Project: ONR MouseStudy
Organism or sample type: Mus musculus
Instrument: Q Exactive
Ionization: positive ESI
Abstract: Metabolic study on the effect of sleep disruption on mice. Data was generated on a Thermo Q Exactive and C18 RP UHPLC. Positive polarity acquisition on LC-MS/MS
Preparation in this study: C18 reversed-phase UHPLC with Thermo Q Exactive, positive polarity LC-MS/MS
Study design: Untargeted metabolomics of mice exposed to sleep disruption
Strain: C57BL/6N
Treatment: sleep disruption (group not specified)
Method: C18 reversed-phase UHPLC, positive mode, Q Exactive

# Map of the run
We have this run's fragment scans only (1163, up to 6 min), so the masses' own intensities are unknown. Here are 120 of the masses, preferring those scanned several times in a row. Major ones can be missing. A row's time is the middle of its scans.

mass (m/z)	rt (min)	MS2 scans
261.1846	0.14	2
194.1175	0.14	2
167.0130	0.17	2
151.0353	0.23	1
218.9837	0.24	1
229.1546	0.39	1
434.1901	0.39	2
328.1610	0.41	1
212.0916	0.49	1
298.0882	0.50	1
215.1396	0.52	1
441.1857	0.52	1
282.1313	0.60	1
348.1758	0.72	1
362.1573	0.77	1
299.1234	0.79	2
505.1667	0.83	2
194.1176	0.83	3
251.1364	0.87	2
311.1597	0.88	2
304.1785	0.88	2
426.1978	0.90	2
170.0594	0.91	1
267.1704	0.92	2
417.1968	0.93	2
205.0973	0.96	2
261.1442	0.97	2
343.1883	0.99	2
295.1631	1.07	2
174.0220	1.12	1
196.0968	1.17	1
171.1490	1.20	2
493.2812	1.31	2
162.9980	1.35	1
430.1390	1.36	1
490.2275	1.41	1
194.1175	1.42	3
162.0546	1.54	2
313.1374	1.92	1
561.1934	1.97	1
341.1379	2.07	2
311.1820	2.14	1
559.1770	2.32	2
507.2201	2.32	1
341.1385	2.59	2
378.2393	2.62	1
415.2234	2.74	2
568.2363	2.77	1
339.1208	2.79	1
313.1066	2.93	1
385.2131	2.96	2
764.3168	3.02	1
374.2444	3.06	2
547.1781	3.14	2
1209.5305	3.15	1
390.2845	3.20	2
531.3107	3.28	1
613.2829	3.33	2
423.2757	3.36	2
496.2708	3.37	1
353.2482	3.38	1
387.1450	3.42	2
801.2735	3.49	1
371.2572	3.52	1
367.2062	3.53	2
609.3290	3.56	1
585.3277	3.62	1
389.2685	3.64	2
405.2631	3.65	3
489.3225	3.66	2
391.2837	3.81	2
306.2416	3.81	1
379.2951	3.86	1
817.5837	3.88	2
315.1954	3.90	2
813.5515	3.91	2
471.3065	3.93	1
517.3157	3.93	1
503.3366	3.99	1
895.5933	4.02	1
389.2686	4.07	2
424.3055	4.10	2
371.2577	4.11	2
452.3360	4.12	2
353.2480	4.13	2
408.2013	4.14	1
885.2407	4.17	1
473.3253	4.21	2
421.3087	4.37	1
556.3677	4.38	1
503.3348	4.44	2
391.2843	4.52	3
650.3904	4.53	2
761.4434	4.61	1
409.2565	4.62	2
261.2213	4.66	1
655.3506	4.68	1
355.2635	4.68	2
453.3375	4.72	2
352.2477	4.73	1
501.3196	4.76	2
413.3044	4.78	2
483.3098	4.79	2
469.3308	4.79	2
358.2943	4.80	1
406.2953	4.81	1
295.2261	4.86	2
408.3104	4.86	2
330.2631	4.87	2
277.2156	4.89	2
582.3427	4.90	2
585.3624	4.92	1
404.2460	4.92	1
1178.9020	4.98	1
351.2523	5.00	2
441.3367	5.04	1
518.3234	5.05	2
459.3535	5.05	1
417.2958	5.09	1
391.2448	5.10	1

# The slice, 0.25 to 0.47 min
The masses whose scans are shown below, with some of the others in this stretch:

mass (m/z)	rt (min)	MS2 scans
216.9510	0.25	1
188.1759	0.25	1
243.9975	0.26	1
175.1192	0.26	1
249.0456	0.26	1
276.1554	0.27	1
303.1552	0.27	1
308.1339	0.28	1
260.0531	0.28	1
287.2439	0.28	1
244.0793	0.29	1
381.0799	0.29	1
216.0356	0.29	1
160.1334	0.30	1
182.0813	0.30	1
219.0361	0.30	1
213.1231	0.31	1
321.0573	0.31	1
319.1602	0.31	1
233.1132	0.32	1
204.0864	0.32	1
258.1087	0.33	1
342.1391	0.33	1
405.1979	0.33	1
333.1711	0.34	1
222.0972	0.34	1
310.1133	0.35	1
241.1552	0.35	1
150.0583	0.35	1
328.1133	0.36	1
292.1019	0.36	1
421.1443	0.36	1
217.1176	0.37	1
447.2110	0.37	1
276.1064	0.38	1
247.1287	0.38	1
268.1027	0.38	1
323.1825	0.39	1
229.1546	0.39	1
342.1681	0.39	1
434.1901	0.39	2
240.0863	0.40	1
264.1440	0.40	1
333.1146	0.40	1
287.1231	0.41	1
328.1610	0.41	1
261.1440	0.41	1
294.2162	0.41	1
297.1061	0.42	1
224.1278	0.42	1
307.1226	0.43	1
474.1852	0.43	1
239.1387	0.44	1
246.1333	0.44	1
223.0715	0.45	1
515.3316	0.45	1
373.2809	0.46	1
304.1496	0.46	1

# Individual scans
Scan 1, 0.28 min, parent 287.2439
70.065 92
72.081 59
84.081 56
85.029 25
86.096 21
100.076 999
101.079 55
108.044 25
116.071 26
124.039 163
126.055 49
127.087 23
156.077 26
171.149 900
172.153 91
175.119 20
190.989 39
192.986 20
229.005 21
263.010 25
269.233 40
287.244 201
[M+H]+ of C14H30N4O2, probably N1,N12-Diacetylspermine, CC(=O)NCCCNCCCCNCCCNC(C)=O. Estimated probability 0.71. Likely class: Carboximidic acids and derivatives.
Assigned peaks:
- 70.065 = C4H8N+
- 72.081 = C4H10N+
- 84.081 = C5H10N+
- 100.076 = C5H10NO+ (*CCCNC(C)=O)
- 124.039 = C6H6NO2+
- 126.055 = C6H8NO2+
- 171.149 = C9H19N2O+ (*CCCCNCCCNC(C)=O)
- 287.244 = C14H31N4O2+ precursor
Chance of each structure for C14H30N4O2 [M+H]+:
- N1,N12-Diacetylspermine, CC(=O)NCCCNCCCCNCCCNC(C)=O 0.71
- not listed 0.29

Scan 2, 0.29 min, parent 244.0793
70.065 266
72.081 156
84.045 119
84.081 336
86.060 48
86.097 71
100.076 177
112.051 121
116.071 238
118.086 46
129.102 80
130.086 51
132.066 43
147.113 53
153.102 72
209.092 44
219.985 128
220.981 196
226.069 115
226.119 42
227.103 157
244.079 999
C8H15NNaO6+; most likely C8H15NO6 as [M+Na]+. No structure assigned. Estimated probability 0.80.
Assigned peaks:
- 70.065 = C4H8N+
- 72.081 = C4H10N+
- 84.045 = C4H6NO+
- 84.081 = C5H10N+
- 86.060 = C4H8NO+
- 86.097 = C5H12N+
- 100.076 = C5H10NO+
- 116.071 = C5H10NO2+
- 118.086 = C5H12NO2+
- 130.086 = C6H12NO2+
- 132.066 = C5H10NO3+
- 226.069 = C8H13NNaO5+ loss of H2O
- 244.079 = C8H15NNaO6+ precursor
Chance of each structure for C8H15NO6 [M+Na]+:
- N-acetylglucosamine, CC(=O)NC1C(O)OC(CO)C(O)C1O 0.25
- CN(C=O)C1C(O)OC(CO)C(O)C1O 0.14
- N-Acetyl-D-Mannosamine, CC(=O)NC(C=O)C(O)C(O)C(O)CO 0.09
- not listed 0.52

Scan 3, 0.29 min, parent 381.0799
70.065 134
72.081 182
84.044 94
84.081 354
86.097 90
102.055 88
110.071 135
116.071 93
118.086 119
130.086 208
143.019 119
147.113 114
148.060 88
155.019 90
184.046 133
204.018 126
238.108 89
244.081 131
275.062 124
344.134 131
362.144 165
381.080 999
By mass alone: 147.113 C6H15N2O2+, 130.086 C6H12NO2+, 118.086 C5H12NO2+, 116.071 C5H10NO2+, 102.055 C4H8NO2+, 86.097 C5H12N+, 84.081 C5H10N+, 84.044 C4H6NO+, 72.081 C4H10N+, 70.065 C4H8N+. Possible markers: 86.097 (leucine or isoleucine immonium), 84.081 (lysine or pipecolate immonium), 84.044 (glutamate or glutamine fragment). Formula candidates: C11H18N4O9P+, score 0.27. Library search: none.

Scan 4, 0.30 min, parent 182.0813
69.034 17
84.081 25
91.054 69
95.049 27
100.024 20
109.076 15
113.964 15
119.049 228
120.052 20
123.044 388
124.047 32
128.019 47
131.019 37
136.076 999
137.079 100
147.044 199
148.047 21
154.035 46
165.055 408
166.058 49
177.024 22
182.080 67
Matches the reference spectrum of Tyrosine. Formula C9H11NO3, ion [M+H]+, structure NC(Cc1ccc(O)cc1)C(=O)O. Class: Carboxylic acids and derivatives.
Assigned peaks:
- 91.054 = C7H7+ loss of C2H5NO3
- 95.049 = C6H7O+ loss of C3H5NO2
- 119.049 = C8H7O+ loss of CH5NO2
- 123.044 = C7H7O2+ loss of C2H5NO
- 136.076 = C8H10NO+ loss of CH2O2
- 147.044 = C9H7O2+ loss of H2O + NH3
- 165.055 = C9H9O3+ loss of NH3
- 182.080 = C9H12NO3+ precursor

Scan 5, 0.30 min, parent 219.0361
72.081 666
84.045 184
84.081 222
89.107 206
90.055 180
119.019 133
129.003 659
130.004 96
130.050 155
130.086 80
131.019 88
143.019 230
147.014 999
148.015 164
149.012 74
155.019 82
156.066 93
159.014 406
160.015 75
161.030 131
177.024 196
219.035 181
By mass alone: 84.045 C4H6NO+. Possible markers: 84.045 (glutamate or glutamine fragment). No formula scored well. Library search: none.

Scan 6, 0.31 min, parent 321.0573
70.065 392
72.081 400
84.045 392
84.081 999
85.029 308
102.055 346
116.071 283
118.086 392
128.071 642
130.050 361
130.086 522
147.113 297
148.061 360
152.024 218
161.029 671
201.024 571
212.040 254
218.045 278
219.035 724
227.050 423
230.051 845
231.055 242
By mass alone: 130.050 C5H8NO3+, 118.086 C5H12NO2+, 116.071 C5H10NO2+, 102.055 C4H8NO2+, 85.029 C4H5O2+, 84.081 C5H10N+, 84.045 C4H6NO+, 72.081 C4H10N+, 70.065 C4H8N+. Possible markers: 84.081 (lysine or pipecolate immonium), 84.045 (glutamate or glutamine fragment), 70.065 (proline immonium). Formula candidates: C11H17N2O5S2+, score 0.31. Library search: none.

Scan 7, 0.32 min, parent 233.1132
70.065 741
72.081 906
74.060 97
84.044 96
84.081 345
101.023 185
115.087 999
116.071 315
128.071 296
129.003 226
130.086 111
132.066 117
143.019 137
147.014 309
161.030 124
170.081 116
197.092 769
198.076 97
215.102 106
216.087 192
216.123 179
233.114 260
Tentatively N2-Succinyl-ornithine, NCCCC(NC(=O)CCC(=O)O)C(=O)O (C9H16N2O5, [M+H]+). Estimated probability 0.63.
Assigned peaks:
- 70.065 = C4H8N+
- 72.081 = C4H10N+
- 74.060 = C3H8NO+
- 84.044 = C4H6NO+
- 84.081 = C5H10N+
- 101.023 = C4H5O3+
- 115.087 = C5H11N2O+
- 116.071 = C5H10NO2+
- 128.071 = C6H10NO2+
- 130.086 = C6H12NO2+
- 132.066 = C5H10NO3+
- 170.081 = C8H12NO3+ loss of CH5NO2
- 197.092 = C9H13N2O3+ loss of 2 H2O
- 198.076 = C9H12NO4+ loss of H2O + NH3
- 215.102 = C9H15N2O4+ loss of H2O
- 216.087 = C9H14NO5+ loss of NH3
- 233.114 = C9H17N2O5+ precursor
Chance of each structure for C9H16N2O5 [M+H]+:
- N2-Succinyl-ornithine, NCCCC(NC(=O)CCC(=O)O)C(=O)O 0.63
- not listed 0.37

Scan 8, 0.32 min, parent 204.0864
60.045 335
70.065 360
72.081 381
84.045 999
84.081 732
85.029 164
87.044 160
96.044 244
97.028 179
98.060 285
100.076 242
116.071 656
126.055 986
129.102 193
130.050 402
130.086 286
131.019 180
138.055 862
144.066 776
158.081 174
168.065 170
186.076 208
Composition C8H14NO5+; not identified further. Estimated probability 0.99.
Assigned peaks:
- 60.045 = C2H6NO+
- 70.065 = C4H8N+
- 72.081 = C4H10N+
- 84.045 = C4H6NO+
- 84.081 = C5H10N+
- 85.029 = C4H5O2+
- 87.044 = C4H7O2+
- 96.044 = C5H6NO+
- 97.028 = C5H5O2+
- 98.060 = C5H8NO+
- 100.076 = C5H10NO+
- 116.071 = C5H10NO2+ loss of C3H4O3
- 126.055 = C6H8NO2+ loss of C2H6O3
- 130.050 = C5H8NO3+ loss of C3H6O2
- 130.086 = C6H12NO2+ loss of C2H2O3
- 138.055 = C7H8NO2+
- 144.066 = C6H10NO3+ loss of C2H4O2
- 158.081 = C7H12NO3+ loss of CH2O2
- 168.065 = C8H10NO3+ loss of 2 H2O
- 186.076 = C8H12NO4+ loss of H2O

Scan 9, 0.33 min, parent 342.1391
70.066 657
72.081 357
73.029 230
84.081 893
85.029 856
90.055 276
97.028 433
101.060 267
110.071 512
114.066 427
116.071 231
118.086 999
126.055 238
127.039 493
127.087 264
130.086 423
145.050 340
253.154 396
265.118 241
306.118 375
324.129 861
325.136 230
C12H24NO10+; most likely C12H23NO10 as [M+H]+. No structure assigned. Estimated probability 0.75.
Assigned peaks:
- 70.066 = C4H8N+
- 72.081 = C4H10N+
- 73.029 = C3H5O2+
- 84.081 = C5H10N+
- 85.029 = C4H5O2+
- 90.055 = C3H8NO2+
- 97.028 = C5H5O2+
- 101.060 = C5H9O2+
- 116.071 = C5H10NO2+
- 118.086 = C5H12NO2+
- 126.055 = C6H8NO2+
- 127.039 = C6H7O3+
- 130.086 = C6H12NO2+
- 145.050 = C6H9O4+
- 306.118 = C12H20NO8+ loss of 2 H2O
- 324.129 = C12H22NO9+ loss of H2O
Chance of each structure for C12H23NO10 [M+H]+:
- Trehalosamine, NC1C(OC2OC(CO)C(O)C(O)C2O)OC(CO)C(O)C1O 0.08
- NC1C(O)C(CO)OC(OC2C(O)OC(CO)C(O)C2O)C1O 0.04
- NC1C(OC2(CO)OC(CO)C(O)C2O)OC(CO)C(O)C1O 0.04
- 3-trehalosamine, NC1C(O)C(CO)OC(OC2OC(CO)C(O)C(O)C2O)C1O 0.03
- not listed 0.81

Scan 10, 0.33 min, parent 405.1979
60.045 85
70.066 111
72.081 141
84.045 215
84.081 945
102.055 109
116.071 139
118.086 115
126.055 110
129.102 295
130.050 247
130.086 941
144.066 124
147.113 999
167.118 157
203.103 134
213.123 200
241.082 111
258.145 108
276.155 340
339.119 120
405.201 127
C16H29N4O8+; most likely C16H28N4O8 as [M+H]+. No structure assigned. Estimated probability 0.99.
Assigned peaks:
- 60.045 = C2H6NO+
- 70.066 = C4H8N+
- 72.081 = C4H10N+
- 84.045 = C4H6NO+
- 84.081 = C5H10N+
- 102.055 = C4H8NO2+
- 116.071 = C5H10NO2+
- 118.086 = C5H12NO2+
- 126.055 = C6H8NO2+
- 129.102 = C6H13N2O+
- 130.050 = C5H8NO3+
- 130.086 = C6H12NO2+
- 144.066 = C6H10NO3+
- 147.113 = C6H15N2O2+
- 167.118 = C9H15N2O+
- 203.103 = C8H15N2O4+
- 213.123 = C10H17N2O3+
- 241.082 = C10H13N2O5+
- 258.145 = C11H20N3O4+
- 276.155 = C11H22N3O5+
- 405.201 = C16H29N4O8+ precursor
Chance of each structure for C16H28N4O8 [M+H]+:
- NCCCCC(NC(=O)CCC(NC(=O)CCC(N)C(=O)O)C(=O)O)C(=O)O 0.19
- NC(CCCCNC(=O)CCC(NC(=O)CCC(N)C(=O)O)C(=O)O)C(=O)O (in silico) 0.10
- NC(CCC(=O)NCCCCC(NC(=O)CCC(N)C(=O)O)C(=O)O)C(=O)O (in silico) 0.03
- not listed 0.68

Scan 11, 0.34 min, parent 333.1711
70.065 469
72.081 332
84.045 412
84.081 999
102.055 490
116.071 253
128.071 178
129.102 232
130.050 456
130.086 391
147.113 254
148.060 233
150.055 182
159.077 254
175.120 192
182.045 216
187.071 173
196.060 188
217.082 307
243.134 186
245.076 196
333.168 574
By mass alone: 130.086 C6H12NO2+, 130.050 C5H8NO3+, 116.071 C5H10NO2+, 102.055 C4H8NO2+, 84.081 C5H10N+, 84.045 C4H6NO+, 72.081 C4H10N+, 70.065 C4H8N+. Possible markers: 84.081 (lysine or pipecolate immonium), 84.045 (glutamate or glutamine fragment), 70.065 (proline immonium). No formula scored well. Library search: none.

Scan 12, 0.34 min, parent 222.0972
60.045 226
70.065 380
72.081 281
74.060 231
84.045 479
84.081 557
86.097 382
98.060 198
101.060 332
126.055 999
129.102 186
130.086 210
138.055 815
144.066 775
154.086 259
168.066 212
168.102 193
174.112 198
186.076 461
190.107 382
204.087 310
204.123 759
Elutes with scan 2, and the two masses fit one molecule, C8H15NO6, as [M+Na]+ there and [M+H]+ here. That would make the ion C8H16NO6+.
Assigned peaks:
- 60.045 = C2H6NO+
- 70.065 = C4H8N+
- 72.081 = C4H10N+
- 74.060 = C3H8NO+
- 84.045 = C4H6NO+
- 84.081 = C5H10N+
- 86.097 = C5H12N+
- 98.060 = C5H8NO+
- 101.060 = C5H9O2+
- 126.055 = C6H8NO2+
- 130.086 = C6H12NO2+ loss of C2H4O4
- 138.055 = C7H8NO2+
- 144.066 = C6H10NO3+ loss of C2H6O3
- 168.066 = C8H10NO3+ loss of 3 H2O
- 186.076 = C8H12NO4+ loss of 2 H2O
- 204.087 = C8H14NO5+ loss of H2O
Chance of each structure for C8H15NO6 [M+H]+:
- N-Acetyl-D-Mannosamine, CC(=O)NC(C=O)C(O)C(O)C(O)CO 0.08
- N-acetylglucosamine, CC(=O)NC1C(O)OC(CO)C(O)C1O 0.04
- not listed 0.88

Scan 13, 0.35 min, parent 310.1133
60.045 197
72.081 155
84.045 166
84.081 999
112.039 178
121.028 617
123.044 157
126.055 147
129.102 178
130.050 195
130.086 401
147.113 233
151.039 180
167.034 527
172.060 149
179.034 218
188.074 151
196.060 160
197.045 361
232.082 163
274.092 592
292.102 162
Tentatively N-acetylneuraminate, CC(=O)NC1C(O)CC(O)(C(=O)O)OC1C(O)C(O)CO (C11H19NO9, [M+H]+). Estimated probability 0.65.
Assigned peaks:
- 60.045 = C2H6NO+
- 72.081 = C4H10N+
- 84.045 = C4H6NO+
- 84.081 = C5H10N+
- 112.039 = C5H6NO2+
- 121.028 = C7H5O2+
- 123.044 = C7H7O2+
- 126.055 = C6H8NO2+
- 130.050 = C5H8NO3+
- 130.086 = C6H12NO2+
- 151.039 = C8H7O3+
- 167.034 = C8H7O4+
- 172.060 = C7H10NO4+
- 179.034 = C9H7O4+
- 196.060 = C9H10NO4+
- 197.045 = C9H9O5+
- 232.082 = C9H14NO6+ loss of C2H6O3
- 274.092 = C11H16NO7+ loss of 2 H2O
- 292.102 = C11H18NO8+ loss of H2O
Chance of each structure for C11H19NO9 [M+H]+:
- N-acetylneuraminate, CC(=O)NC1C(O)CC(O)(C(=O)O)OC1C(O)C(O)CO 0.65
- Aceneuramic acid, CC(=O)NC(C(O)CC(=O)C(=O)O)C(O)C(O)C(O)CO 0.06
- not listed 0.29

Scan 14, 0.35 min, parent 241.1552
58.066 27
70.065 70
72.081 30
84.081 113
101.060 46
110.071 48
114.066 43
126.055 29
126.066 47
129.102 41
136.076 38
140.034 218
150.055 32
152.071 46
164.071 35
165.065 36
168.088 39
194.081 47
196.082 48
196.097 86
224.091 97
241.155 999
Best ion formula, uncertain: C12H21N2O3+. Estimated probability 0.79.
Assigned peaks:
- 58.066 = C3H8N+
- 70.065 = C4H8N+
- 72.081 = C4H10N+
- 84.081 = C5H10N+
- 101.060 = C5H9O2+
- 126.055 = C6H8NO2+
- 129.102 = C6H13N2O+
- 136.076 = C8H10NO+
- 140.034 = C6H6NO3+
- 152.071 = C8H10NO2+ loss of C4H11NO
- 164.071 = C9H10NO2+
- 196.097 = C10H14NO3+ loss of C2H7N
- 241.155 = C12H21N2O3+ precursor

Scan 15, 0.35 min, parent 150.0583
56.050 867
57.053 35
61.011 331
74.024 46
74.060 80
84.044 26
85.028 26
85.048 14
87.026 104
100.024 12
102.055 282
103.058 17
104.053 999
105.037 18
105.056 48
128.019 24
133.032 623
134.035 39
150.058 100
Neutral formula C5H11NO2S ([M+H]+); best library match Methionine, SMILES CSCCC(N)C(=O)O. (Carboxylic acids and derivatives).
Assigned peaks:
- 56.050 = C3H6N+ loss of C2H6O2S
- 61.011 = C2H5S+ loss of C3H7NO2
- 74.024 = C2H4NO2+ loss of C3H8S
- 74.060 = C3H8NO+ loss of C2H4OS
- 84.044 = C4H6NO+
- 85.028 = C4H5O2+
- 87.026 = C4H7S+ loss of CH5NO2
- 102.055 = C4H8NO2+ loss of CH4S
- 104.053 = C4H10NS+ loss of CH2O2
- 105.037 = C4H9OS+ loss of CH3NO
- 133.032 = C5H9O2S+ loss of NH3
- 150.058 = C5H12NO2S+ precursor

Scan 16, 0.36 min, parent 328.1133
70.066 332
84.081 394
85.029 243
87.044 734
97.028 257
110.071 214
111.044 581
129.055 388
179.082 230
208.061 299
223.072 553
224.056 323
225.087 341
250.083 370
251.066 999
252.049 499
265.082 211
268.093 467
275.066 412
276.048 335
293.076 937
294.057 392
Reads as metal adduct ion. Estimated probability 0.56.

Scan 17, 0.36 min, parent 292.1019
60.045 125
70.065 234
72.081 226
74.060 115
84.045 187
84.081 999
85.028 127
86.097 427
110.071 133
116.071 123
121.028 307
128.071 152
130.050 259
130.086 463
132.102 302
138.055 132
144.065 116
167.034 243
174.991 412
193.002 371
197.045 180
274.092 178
Comes out with scan 13, and together they fit one molecule, C11H19NO9, as [M+H]+ there and [M+H-H2O]+ here. The ion is then C11H18NO8+.
Assigned peaks:
- 60.045 = C2H6NO+
- 70.065 = C4H8N+
- 72.081 = C4H10N+
- 74.060 = C3H8NO+
- 84.045 = C4H6NO+
- 84.081 = C5H10N+
- 85.028 = C4H5O2+
- 86.097 = C5H12N+
- 116.071 = C5H10NO2+
- 121.028 = C7H5O2+
- 128.071 = C6H10NO2+
- 130.050 = C5H8NO3+
- 130.086 = C6H12NO2+
- 132.102 = C6H14NO2+
- 138.055 = C7H8NO2+
- 144.065 = C6H10NO3+
- 167.034 = C8H7O4+
- 197.045 = C9H9O5+
- 274.092 = C11H16NO7+ loss of H2O

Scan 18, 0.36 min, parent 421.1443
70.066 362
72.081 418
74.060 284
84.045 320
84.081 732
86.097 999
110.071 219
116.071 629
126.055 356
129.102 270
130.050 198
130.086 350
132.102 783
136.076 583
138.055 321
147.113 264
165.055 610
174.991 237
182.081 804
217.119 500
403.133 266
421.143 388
Losses from the precursor: H2O to 403.133. Formula candidates: C16H25N2O11+, score 0.85. If right, neutral C16H24N2O11, [M+H]+. Assuming C16H25N2O11+: assigned product ions: 403.133 C16H23N2O10+, 217.119 C9H17N2O4+, 182.081 C9H12NO3+, 165.055 C9H9O3+, 147.113 C6H15N2O2+, 138.055 C7H8NO2+, 136.076 C8H10NO+, 132.102 C6H14NO2+, 130.086 C6H12NO2+, 130.050 C5H8NO3+, 129.102 C6H13N2O+, 126.055 C6H8NO2+, 116.071 C5H10NO2+, 86.097 C5H12N+, 84.081 C5H10N+, 84.045 C4H6NO+, 74.060 C3H8NO+, 72.081 C4H10N+, 70.066 C4H8N+. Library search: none.

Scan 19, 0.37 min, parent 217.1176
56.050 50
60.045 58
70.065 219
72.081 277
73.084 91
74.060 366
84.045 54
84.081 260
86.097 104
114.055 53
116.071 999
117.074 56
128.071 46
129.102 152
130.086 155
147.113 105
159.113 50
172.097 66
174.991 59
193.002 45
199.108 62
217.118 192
Composition C9H17N2O4+; not identified further. Estimated probability 1.00. Likely class: Carboxylic acids and derivatives.
Assigned peaks:
- 56.050 = C3H6N+
- 60.045 = C2H6NO+
- 70.065 = C4H8N+
- 72.081 = C4H10N+
- 74.060 = C3H8NO+
- 84.045 = C4H6NO+
- 84.081 = C5H10N+
- 86.097 = C5H12N+
- 114.055 = C5H8NO2+
- 116.071 = C5H10NO2+
- 128.071 = C6H10NO2+ loss of C3H7NO2
- 129.102 = C6H13N2O+ loss of C3H4O3
- 130.086 = C6H12NO2+ loss of C3H5NO2
- 147.113 = C6H15N2O2+ loss of C3H2O2
- 159.113 = C7H15N2O2+ loss of C2H2O2
- 172.097 = C8H14NO3+ loss of CH3NO
- 199.108 = C9H15N2O3+ loss of H2O
- 217.118 = C9H17N2O4+ precursor

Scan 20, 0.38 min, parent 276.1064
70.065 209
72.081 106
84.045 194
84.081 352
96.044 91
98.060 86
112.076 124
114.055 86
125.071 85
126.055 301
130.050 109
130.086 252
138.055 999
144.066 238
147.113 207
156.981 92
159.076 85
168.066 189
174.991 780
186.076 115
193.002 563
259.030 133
Best ion formula, uncertain: C11H18NO7+. A better scan would help confirm this. Estimated probability 0.88.
Assigned peaks:
- 70.065 = C4H8N+
- 72.081 = C4H10N+
- 84.045 = C4H6NO+
- 84.081 = C5H10N+
- 96.044 = C5H6NO+
- 98.060 = C5H8NO+
- 112.076 = C6H10NO+
- 114.055 = C5H8NO2+
- 126.055 = C6H8NO2+
- 130.050 = C5H8NO3+
- 130.086 = C6H12NO2+
- 138.055 = C7H8NO2+
- 144.066 = C6H10NO3+
- 168.066 = C8H10NO3+
- 186.076 = C8H12NO4+ loss of C3H6O3
Chance of each structure:
- CC(O)=NC1C2OCC(O2)C(O)C1OC(C)C(=O)O as [M+H]+ 0.14
- N-Acetylmuramic Acid, CC(=O)NC1C(O)OC(CO)C(O)C1OC(C)C(=O)O as [M+H-H2O]+ 0.13
- not listed 0.73

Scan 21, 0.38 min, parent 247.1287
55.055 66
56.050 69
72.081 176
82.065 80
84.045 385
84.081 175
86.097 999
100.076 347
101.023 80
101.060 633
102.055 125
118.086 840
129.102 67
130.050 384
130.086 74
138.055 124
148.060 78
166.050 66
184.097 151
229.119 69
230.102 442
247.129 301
C10H19N2O5+; most likely C10H18N2O5 as [M+H]+. No structure assigned. Estimated probability 0.98.
Assigned peaks:
- 55.055 = C4H7+
- 56.050 = C3H6N+
- 72.081 = C4H10N+
- 82.065 = C5H8N+
- 84.045 = C4H6NO+
- 84.081 = C5H10N+
- 86.097 = C5H12N+
- 100.076 = C5H10NO+
- 101.023 = C4H5O3+
- 101.060 = C5H9O2+
- 102.055 = C4H8NO2+
- 118.086 = C5H12NO2+
- 129.102 = C6H13N2O+
- 130.050 = C5H8NO3+
- 130.086 = C6H12NO2+
- 138.055 = C7H8NO2+
- 148.060 = C5H10NO4+ loss of C5H9NO
- 166.050 = C8H8NO3+
- 184.097 = C9H14NO3+ loss of CH5NO2
- 229.119 = C10H17N2O4+ loss of H2O
- 230.102 = C10H16NO5+ loss of NH3
- 247.129 = C10H19N2O5+ precursor
Chance of each structure for C10H18N2O5 [M+H]+:
- 2-(5-aminopentanoylamino)pentanedioic acid, NCCCCC(=O)NC(CCC(=O)O)C(=O)O 0.16
- gamma-glutamylvaline, CC(C)C(NC(=O)CCC(N)C(=O)O)C(=O)O 0.08
- not listed 0.76

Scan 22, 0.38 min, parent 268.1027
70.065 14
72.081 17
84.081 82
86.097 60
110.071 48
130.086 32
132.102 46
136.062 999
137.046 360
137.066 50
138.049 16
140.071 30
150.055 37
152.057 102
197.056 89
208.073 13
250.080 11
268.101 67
[M+H]+ of C10H13N5O4, probably Adenosine, Nc1ncnc2c1ncn2C1OC(CO)C(O)C1O. Estimated probability 0.72. Likely class: Purine nucleosides.
Assigned peaks:
- 84.081 = C5H10N+
- 110.071 = C5H8N3+
- 136.062 = C5H6N5+ protonated adenine
- 137.046 = C5H5N4O+
- 152.057 = C5H6N5O+
- 197.056 = C8H9N2O4+ loss of C2H5N3
- 268.101 = C10H14N5O4+ precursor
Chance of each structure for C10H13N5O4 [M+H]+:
- Adenosine, Nc1ncnc2c1ncn2C1OC(CO)C(O)C1O 0.72
- not listed 0.28

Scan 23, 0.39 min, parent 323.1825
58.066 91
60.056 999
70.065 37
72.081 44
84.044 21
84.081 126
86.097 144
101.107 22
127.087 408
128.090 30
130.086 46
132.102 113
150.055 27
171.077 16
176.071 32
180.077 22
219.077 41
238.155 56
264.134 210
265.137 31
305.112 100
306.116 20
By mass alone: 132.102 C6H14NO2+, 127.087 C6H11N2O+, 86.097 C5H12N+, 84.081 C5H10N+, 58.066 C3H8N+. Formula candidates: C14H23N6O3+, score 0.13. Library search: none.

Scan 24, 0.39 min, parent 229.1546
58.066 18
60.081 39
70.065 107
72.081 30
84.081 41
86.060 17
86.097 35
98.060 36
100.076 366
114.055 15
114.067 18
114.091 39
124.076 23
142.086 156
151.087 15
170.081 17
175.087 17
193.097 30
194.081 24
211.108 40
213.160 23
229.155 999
Composition C11H21N2O3+; not identified further. Estimated probability 0.97.
Assigned peaks:
- 58.066 = C3H8N+
- 60.081 = C3H10N+
- 70.065 = C4H8N+
- 72.081 = C4H10N+
- 84.081 = C5H10N+
- 86.060 = C4H8NO+
- 86.097 = C5H12N+
- 98.060 = C5H8NO+
- 100.076 = C5H10NO+
- 114.055 = C5H8NO2+
- 114.091 = C6H12NO+
- 124.076 = C7H10NO+
- 142.086 = C7H12NO2+ loss of C4H9NO
- 151.087 = C8H11N2O+
- 170.081 = C8H12NO3+ loss of C3H9N
- 229.155 = C11H21N2O3+ precursor

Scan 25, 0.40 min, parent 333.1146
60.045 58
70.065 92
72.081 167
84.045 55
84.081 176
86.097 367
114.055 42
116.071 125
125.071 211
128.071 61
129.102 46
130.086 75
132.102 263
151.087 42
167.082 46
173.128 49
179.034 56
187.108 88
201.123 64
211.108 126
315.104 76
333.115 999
Losses from the precursor: H2O to 315.104. By mass alone: 132.102 C6H14NO2+, 130.086 C6H12NO2+, 129.102 C6H13N2O+, 128.071 C6H10NO2+, 116.071 C5H10NO2+, 114.055 C5H8NO2+, 86.097 C5H12N+, 84.081 C5H10N+, 84.045 C4H6NO+, 72.081 C4H10N+, 70.065 C4H8N+, 60.045 C2H6NO+. Possible markers: 86.097 (leucine or isoleucine immonium), 84.081 (lysine or pipecolate immonium), 70.065 (proline immonium). Formula candidates: C10H17N6O7+, score 0.41. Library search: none.

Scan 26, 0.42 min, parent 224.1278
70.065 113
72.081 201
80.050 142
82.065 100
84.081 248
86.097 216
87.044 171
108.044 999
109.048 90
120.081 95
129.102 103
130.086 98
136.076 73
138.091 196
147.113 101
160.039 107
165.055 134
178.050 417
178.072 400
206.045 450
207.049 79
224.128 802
Best ion formula, uncertain: C12H18NO3+. Estimated probability 0.77.
Assigned peaks:
- 70.065 = C4H8N+
- 72.081 = C4H10N+
- 80.050 = C5H6N+
- 82.065 = C5H8N+
- 84.081 = C5H10N+
- 86.097 = C5H12N+
- 87.044 = C4H7O2+
- 108.044 = C6H6NO+
- 120.081 = C8H10N+
- 130.086 = C6H12NO2+ loss of C6H6O
- 136.076 = C8H10NO+ loss of C4H8O2
- 138.091 = C8H12NO+ loss of C4H6O2
- 165.055 = C9H9O3+ loss of C3H9N
- 224.128 = C12H18NO3+ precursor

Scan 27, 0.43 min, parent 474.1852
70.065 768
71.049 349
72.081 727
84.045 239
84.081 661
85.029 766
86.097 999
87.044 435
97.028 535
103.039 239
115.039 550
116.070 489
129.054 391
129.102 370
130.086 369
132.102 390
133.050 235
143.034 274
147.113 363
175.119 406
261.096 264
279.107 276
By mass alone: 147.113 C6H15N2O2+, 132.102 C6H14NO2+, 116.070 C5H10NO2+, 115.039 C5H7O3+, 103.039 C4H7O3+, 97.028 C5H5O2+, 87.044 C4H7O2+, 86.097 C5H12N+, 85.029 C4H5O2+, 84.081 C5H10N+, 84.045 C4H6NO+, 72.081 C4H10N+, 71.049 C4H7O+, 70.065 C4H8N+. Possible markers: 86.097 (leucine or isoleucine immonium), 84.081 (lysine or pipecolate immonium), 84.045 (glutamate or glutamine fragment). No formula scored well. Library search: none.

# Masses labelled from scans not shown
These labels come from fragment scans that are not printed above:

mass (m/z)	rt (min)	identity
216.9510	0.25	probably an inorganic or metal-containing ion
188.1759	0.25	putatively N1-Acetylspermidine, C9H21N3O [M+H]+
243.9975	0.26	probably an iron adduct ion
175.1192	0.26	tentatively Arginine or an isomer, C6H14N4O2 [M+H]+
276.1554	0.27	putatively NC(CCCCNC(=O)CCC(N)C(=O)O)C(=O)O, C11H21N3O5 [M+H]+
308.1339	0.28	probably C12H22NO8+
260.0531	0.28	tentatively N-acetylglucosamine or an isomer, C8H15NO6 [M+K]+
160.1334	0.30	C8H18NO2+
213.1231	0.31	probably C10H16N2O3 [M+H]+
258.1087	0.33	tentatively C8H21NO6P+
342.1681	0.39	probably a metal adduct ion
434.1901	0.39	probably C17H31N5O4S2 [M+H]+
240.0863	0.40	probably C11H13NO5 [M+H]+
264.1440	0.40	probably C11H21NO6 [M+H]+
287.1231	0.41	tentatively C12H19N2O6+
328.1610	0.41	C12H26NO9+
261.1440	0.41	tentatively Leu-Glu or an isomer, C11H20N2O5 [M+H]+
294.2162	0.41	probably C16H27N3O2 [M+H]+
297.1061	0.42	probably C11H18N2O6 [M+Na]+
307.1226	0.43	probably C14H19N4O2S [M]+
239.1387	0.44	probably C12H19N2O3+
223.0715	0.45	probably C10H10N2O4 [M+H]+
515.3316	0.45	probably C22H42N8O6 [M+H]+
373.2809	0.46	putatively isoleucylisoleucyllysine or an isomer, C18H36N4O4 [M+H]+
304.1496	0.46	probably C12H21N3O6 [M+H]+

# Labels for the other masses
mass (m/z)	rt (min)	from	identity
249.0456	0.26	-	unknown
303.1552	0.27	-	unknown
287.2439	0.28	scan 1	likely N1,N12-Diacetylspermine, C14H30N4O2 [M+H]+
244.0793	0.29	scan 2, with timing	probably [M+Na]+ of the molecule that gives 260.0531 (tentatively N-acetylglucosamine or an isomer)
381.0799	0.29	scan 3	unknown
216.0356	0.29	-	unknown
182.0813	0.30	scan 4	putatively Tyrosine, C9H11NO3 [M+H]+
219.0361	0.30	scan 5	unknown
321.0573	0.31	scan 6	unknown
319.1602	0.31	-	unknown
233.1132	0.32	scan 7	tentatively N2-Succinyl-ornithine, C9H16N2O5 [M+H]+
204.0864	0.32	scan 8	C8H14NO5+
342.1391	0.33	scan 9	probably C12H23NO10 [M+H]+
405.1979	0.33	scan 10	probably C16H28N4O8 [M+H]+
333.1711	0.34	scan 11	unknown
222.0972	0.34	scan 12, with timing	probably [M+H]+ of the molecule that gives 260.0531 (tentatively N-acetylglucosamine or an isomer)
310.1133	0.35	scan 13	tentatively N-acetylneuraminate, C11H19NO9 [M+H]+
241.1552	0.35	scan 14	tentatively C12H21N2O3+
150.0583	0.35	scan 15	putatively Methionine, C5H11NO2S [M+H]+
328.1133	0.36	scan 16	probably a metal adduct ion
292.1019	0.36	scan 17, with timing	probably [M+H-H2O]+ of the molecule that gives 310.1133 (tentatively N-acetylneuraminate)
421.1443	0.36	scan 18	unknown
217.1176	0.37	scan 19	C9H17N2O4+
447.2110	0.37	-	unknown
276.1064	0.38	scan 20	tentatively C11H18NO7+
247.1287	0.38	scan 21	probably C10H18N2O5 [M+H]+
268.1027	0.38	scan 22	likely Adenosine, C10H13N5O4 [M+H]+
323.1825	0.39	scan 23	unknown
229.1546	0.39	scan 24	C11H21N2O3+
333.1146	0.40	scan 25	unknown
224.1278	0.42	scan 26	tentatively C12H18NO3+
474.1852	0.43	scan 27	unknown
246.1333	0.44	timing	probably [M+H-H2O]+ of the molecule that gives 264.1440 (C11H21NO6)

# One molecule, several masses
- At 0.28 min, 3 masses probably come from one molecule, tentatively N-acetylglucosamine or an isomer (C8H15NO6): 260.0531 [M+K]+, 222.0972 [M+H]+ and 244.0793 [M+Na]+.
- At 0.35 min, 2 masses probably come from one molecule, tentatively N-acetylneuraminate (C11H19NO9): 310.1133 [M+H]+ and 292.1019 [M+H-H2O]+.
- At 0.40 min, 2 masses probably come from one molecule, C11H21NO6: 264.1440 [M+H]+ and 246.1333 [M+H-H2O]+.